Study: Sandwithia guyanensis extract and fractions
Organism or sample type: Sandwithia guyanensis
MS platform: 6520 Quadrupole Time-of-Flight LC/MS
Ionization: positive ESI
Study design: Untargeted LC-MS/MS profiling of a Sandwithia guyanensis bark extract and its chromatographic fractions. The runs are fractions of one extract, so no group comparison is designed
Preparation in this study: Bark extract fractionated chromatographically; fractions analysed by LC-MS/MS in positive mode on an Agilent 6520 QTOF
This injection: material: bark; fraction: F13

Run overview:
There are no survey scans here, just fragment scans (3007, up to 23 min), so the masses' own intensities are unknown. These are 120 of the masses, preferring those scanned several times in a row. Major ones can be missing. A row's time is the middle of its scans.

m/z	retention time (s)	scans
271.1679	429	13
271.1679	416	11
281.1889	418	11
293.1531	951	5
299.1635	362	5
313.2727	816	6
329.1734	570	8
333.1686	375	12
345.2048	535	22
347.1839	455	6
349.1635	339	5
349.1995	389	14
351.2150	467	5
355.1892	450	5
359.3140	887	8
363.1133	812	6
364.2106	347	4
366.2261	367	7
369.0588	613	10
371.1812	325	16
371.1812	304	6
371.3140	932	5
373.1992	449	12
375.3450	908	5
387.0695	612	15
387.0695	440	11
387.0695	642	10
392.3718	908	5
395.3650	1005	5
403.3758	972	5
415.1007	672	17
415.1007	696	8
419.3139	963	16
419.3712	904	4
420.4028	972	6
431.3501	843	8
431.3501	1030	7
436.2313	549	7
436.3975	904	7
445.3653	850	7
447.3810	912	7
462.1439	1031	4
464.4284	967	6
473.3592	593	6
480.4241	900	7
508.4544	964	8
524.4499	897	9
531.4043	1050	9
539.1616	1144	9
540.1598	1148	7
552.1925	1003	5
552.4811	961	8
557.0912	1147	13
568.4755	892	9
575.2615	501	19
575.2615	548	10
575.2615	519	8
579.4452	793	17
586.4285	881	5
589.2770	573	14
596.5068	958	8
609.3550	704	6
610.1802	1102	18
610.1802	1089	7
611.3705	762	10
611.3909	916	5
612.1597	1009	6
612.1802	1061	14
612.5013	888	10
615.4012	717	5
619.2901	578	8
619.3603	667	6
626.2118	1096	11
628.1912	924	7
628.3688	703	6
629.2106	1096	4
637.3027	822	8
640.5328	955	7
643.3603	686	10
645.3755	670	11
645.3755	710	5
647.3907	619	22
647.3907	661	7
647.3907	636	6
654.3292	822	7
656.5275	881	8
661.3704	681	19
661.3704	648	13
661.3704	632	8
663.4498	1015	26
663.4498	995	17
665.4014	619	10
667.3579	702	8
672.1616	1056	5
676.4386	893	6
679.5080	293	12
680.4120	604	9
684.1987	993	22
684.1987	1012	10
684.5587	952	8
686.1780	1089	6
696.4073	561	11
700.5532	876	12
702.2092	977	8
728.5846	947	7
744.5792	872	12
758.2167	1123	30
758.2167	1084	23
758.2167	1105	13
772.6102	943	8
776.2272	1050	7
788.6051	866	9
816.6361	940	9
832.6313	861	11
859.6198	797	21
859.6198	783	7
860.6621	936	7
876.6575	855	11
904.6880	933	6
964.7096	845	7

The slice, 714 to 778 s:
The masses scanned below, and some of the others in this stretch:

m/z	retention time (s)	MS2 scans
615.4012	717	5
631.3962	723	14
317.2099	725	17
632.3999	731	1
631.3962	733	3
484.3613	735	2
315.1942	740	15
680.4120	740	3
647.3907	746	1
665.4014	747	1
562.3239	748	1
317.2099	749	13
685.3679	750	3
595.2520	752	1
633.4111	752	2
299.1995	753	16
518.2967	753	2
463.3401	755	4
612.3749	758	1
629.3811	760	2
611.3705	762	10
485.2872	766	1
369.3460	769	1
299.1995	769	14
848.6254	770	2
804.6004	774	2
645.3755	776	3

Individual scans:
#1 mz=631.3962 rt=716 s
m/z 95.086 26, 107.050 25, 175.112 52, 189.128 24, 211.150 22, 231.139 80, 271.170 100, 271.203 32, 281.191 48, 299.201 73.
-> Low-mass fragments fit 107.050 C7H7O+, 95.086 C7H11+.

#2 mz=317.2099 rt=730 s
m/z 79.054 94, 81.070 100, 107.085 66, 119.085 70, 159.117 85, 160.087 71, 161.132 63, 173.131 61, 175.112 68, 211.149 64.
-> Fragments: 159.117 C12H15+, 81.070 C6H9+, 79.054 C6H7+. Composition C20H29O3+; not identified further.

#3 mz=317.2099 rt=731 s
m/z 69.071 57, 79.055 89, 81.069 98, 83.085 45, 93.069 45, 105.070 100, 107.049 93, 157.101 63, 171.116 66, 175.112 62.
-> Likely formula C20H28O3 ([M+H]+, ion C20H29O3+).
Candidates for C20H28O3 [M+H]+, with the chance of each: 5,6-epoxyretinoate, CC(C=CC12OC1(C)CCCC2(C)C)=CC=CC(C)=CC(=O)O: 39% | CC(C=CC1C(C)C(=O)CCC1(C)C)=CC=CC(C)=CC(=O)O: 5% | Solidagenone, CC1=CC(=O)C2C(C)(C)CCCC2(C)C1(O)CCc1ccoc1: 4% | other: 52%

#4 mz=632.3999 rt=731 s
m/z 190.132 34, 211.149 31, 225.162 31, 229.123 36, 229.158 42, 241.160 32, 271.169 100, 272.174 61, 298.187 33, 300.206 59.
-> Unknown.

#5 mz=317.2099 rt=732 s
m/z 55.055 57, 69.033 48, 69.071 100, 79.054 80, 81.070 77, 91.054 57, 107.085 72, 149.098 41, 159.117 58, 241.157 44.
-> Fragments: 79.054 C6H7+, 69.071 C5H9+. Composition C20H29O3+; not identified further.

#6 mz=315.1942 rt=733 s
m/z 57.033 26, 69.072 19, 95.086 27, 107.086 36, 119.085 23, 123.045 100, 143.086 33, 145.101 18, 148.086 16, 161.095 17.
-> Composition C20H27O3+; not identified further.

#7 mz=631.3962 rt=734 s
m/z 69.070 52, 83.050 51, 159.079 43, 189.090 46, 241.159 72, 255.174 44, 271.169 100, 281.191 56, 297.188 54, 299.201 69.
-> Low-mass fragments fit 83.050 C5H7O+, 69.070 C5H9+.

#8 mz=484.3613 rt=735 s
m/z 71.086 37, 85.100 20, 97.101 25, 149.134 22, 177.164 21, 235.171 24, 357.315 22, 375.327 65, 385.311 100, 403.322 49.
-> Ion formula probably C27H50NO6+.

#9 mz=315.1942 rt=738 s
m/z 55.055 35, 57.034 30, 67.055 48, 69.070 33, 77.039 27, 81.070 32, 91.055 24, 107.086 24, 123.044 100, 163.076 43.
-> Composition C20H27O3+; not identified further.

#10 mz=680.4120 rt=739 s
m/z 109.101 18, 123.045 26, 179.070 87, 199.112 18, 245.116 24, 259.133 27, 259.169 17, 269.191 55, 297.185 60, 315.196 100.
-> Ion formula probably C40H58NO8+.

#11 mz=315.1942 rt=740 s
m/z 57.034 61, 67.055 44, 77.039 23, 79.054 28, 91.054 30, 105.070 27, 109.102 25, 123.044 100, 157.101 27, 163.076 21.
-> Peaks explained: 123.044 C7H7O2+, 91.054 C7H7+, 67.055 C5H7+, 57.034 C3H5O+. Composition C20H27O3+; not identified further.

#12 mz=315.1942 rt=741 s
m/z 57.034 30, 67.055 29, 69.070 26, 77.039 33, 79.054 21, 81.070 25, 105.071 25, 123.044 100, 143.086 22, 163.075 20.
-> Composition C20H27O3+; not identified further.

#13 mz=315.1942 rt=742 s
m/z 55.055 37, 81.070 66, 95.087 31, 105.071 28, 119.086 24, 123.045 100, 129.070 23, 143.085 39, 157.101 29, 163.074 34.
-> Fragments: 143.085 C11H11+, 123.045 C7H7O2+, 81.070 C6H9+, 55.055 C4H7+. Likely formula C20H26O3 ([M+H]+, ion C20H27O3+).

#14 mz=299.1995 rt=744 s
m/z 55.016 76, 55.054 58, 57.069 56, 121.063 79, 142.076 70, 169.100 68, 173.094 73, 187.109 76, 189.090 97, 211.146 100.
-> Ion formula probably C20H27O2+. Some main peaks are unassigned, so the spectrum may be mixed.

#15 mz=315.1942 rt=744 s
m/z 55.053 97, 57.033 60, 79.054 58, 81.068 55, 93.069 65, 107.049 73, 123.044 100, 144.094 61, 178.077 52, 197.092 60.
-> Fragments: 123.044 C7H7O2+, 107.049 C7H7O+, 55.053 C4H7+. Composition C20H27O3+; not identified further.

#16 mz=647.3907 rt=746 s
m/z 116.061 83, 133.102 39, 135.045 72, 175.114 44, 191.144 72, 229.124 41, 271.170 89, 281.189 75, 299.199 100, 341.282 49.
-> Low-mass fragments fit 133.102 C10H13+.

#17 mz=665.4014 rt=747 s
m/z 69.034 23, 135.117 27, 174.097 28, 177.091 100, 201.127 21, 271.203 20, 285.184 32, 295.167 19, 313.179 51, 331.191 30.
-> Low-mass fragments fit 135.117 C10H15+, 69.034 C4H5O+.

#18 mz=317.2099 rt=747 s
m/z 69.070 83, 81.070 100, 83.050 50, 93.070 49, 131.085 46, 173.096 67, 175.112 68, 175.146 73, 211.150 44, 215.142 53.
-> Composition C20H29O3+; not identified further.
Candidates for C20H28O3 [M+H]+, with the chance of each: 5,6-epoxyretinoate, CC(C=CC12OC1(C)CCCC2(C)C)=CC=CC(C)=CC(=O)O: 9% | hydroxyretinoate, CC(C=CC1=C(C)C(O)CCC1(C)C)=CC=CC(C)=CC(=O)O: 6% | other: 85%

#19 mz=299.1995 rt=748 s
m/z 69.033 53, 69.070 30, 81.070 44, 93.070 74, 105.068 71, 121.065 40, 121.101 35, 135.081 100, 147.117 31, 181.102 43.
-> Assigned product ions: 181.102 C14H13+, 135.081 C9H11O+, 121.065 C8H9O+, 93.070 C7H9+, 81.070 C6H9+, 69.033 C4H5O+. Composition C20H27O2+; not identified further.
Candidates for C20H26O2 [M+H]+, with the chance of each: Atamestane, CC1=CC(=O)C=C2CCC3C4CCC(=O)C4(C)CCC3C12C: 16% | CC12C=CC(=O)C=C1CCC1C2CCC2(C)C1CCC21CO1: 16% | CC12C=CC(=O)C=C1CCC1(C)C2CCC2(C)C(=O)CCC21: 7% | other: 61%

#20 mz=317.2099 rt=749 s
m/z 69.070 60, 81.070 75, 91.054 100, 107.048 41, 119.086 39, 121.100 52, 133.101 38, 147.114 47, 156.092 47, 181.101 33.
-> Fragment formulas: 121.100 C9H13+, 91.054 C7H7+, 81.070 C6H9+, 69.070 C5H9+. Composition C20H29O3+; not identified further.

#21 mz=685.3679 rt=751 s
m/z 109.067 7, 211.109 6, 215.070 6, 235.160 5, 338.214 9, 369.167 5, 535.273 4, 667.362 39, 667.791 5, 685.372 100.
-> Fragments: 667.362 C40H52NaO7+, 215.070 C13H11O3+. Ion formula probably C40H54NaO8+.

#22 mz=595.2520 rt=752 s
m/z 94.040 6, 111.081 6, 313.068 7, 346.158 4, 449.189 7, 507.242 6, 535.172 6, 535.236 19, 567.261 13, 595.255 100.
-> Mass differences fit CO to 567.261. Low-mass fragments fit 111.081 C7H11O+, 94.040 C4H4N3+.

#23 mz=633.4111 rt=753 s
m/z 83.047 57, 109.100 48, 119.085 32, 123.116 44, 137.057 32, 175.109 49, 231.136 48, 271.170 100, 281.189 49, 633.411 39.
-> Ion formula probably C40H57O6+. This scan alone may not settle the call.

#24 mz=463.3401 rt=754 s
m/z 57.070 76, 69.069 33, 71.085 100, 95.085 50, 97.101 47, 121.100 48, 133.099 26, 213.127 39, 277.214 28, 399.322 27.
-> Composition C28H47O5+; not identified further.

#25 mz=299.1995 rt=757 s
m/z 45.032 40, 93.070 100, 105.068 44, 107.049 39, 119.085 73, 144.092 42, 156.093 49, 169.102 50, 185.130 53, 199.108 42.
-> Peaks explained: 169.102 C13H13+, 119.085 C9H11+, 107.049 C7H7O+, 93.070 C7H9+. Composition C20H27O2+; not identified further.

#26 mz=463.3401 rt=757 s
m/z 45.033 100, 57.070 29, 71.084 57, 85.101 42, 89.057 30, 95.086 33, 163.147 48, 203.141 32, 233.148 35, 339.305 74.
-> Assigned ions: 339.305 C25H39+, 45.033 C2H5O+. Ion formula probably C28H47O5+.

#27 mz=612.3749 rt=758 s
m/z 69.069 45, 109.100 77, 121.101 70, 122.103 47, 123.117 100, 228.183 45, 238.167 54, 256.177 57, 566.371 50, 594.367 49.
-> Mass differences fit H2O to 594.367, CH2O2 to 566.371. Low-mass fragments fit 123.117 C9H15+, 121.101 C9H13+.

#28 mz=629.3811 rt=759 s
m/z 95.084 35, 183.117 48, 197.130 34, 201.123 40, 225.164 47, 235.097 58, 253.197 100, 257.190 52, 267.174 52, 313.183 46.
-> Ion formula probably C40H53O6+.

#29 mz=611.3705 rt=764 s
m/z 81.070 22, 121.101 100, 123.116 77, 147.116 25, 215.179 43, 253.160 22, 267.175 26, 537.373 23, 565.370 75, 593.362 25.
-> Ion formula probably C40H51O5+. This ion alone may not settle the call.

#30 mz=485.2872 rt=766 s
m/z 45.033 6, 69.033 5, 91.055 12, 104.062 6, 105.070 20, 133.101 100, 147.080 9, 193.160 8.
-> Likely CCCc1ccc(C2OC(C(O)CO)C3OC(c4ccc(CCC)cc4)OC(CCC)C3O2)cc1 (C29H40O6, [M+H]+). Class: Benzene and substituted derivatives.
Candidates for C29H40O6 [M+H]+, with the chance of each: CCCc1ccc(C2OC(C(O)CO)C3OC(c4ccc(CCC)cc4)OC(CCC)C3O2)cc1: 84% | other: 16%

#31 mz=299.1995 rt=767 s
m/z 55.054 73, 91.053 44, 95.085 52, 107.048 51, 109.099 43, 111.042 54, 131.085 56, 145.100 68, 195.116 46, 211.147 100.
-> Peaks explained: 145.100 C11H13+, 55.054 C4H7+. Ion formula probably C20H27O2+.

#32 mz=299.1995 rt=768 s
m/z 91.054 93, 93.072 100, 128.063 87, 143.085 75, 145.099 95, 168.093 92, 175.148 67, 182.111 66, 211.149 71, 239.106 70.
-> Ion formula probably C20H27O2+.

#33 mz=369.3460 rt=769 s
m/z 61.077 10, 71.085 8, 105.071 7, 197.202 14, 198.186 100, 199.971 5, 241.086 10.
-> Likely N-[2-(decanoylamino)ethyl]decanamide, CCCCCCCCCC(=O)NCCNC(=O)CCCCCCCCC (C22H44N2O2, [M+H]+).
Candidates for C22H44N2O2 [M+H]+, with the chance of each: N-[2-(decanoylamino)ethyl]decanamide, CCCCCCCCCC(=O)NCCNC(=O)CCCCCCCCC: 72% | other: 28%

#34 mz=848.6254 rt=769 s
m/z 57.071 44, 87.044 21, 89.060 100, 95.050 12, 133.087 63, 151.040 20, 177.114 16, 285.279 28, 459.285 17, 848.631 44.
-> Assigned ions: 133.087 C6H13O3+, 89.060 C4H9O2+. [M+NH4]+ of C42H86O15; probably CCCCCCCCCCCCCCOCCOCCOCCOCCOCCOCCOCCOCCOCCOCCOCCOCCOCCOCCO or a near isomer.

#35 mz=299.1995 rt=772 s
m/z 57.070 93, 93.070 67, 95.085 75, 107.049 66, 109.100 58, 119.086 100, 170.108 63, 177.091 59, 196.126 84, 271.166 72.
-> Fragment formulas: 177.091 C11H13O2+, 119.086 C9H11+, 107.049 C7H7O+, 95.085 C7H11+, 93.070 C7H9+, 57.070 C4H9+. Composition C20H27O2+; not identified further.

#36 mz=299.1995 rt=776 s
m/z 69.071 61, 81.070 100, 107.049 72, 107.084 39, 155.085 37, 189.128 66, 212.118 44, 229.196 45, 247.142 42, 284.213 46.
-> Composition C20H27O2+; not identified further.

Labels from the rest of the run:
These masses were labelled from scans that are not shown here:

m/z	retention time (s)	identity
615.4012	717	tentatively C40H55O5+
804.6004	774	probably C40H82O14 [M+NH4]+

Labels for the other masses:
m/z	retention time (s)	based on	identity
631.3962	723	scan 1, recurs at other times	unassigned (perhaps background, or a peak's tail)
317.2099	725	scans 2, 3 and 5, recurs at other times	probably C20H28O3 [M+H]+ (perhaps background, or a peak's tail)
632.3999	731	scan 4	unassigned
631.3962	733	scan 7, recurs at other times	unassigned (perhaps background, or a peak's tail)
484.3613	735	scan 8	tentatively C27H50NO6+
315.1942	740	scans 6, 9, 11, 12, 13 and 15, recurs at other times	probably C20H26O3 [M+H]+ (perhaps background, or a peak's tail)
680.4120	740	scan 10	tentatively C40H58NO8+
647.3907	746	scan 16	unassigned
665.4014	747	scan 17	unassigned
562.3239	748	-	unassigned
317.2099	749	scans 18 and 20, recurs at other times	C20H29O3+ (perhaps background, or a peak's tail)
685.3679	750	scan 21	tentatively C40H54NaO8+
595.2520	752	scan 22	unassigned
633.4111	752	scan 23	tentatively C40H57O6+
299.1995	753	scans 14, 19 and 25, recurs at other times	tentatively C20H27O2+ (the spectrum may be mixed) (perhaps background, or a peak's tail)
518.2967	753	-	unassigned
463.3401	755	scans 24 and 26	C28H47O5+
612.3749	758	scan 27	unassigned
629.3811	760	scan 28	tentatively C40H53O6+
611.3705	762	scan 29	tentatively C40H51O5+
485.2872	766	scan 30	likely CCCc1ccc(C2OC(C(O)CO)C3OC(c4ccc(CCC)cc4)OC(CCC)C3O2)cc1, C29H40O6 [M+H]+
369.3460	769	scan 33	likely N-[2-(decanoylamino)ethyl]decanamide, C22H44N2O2 [M+H]+
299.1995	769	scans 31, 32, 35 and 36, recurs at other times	tentatively C20H27O2+ (perhaps background, or a peak's tail)
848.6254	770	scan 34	likely CCCCCCCCCCCCCCOCCOCCOCCOCCOCCOCCOCCOCCOCCOCCOCCOCCOCCOCCO or an isomer, C42H86O15 [M+NH4]+, usually a lab contaminant
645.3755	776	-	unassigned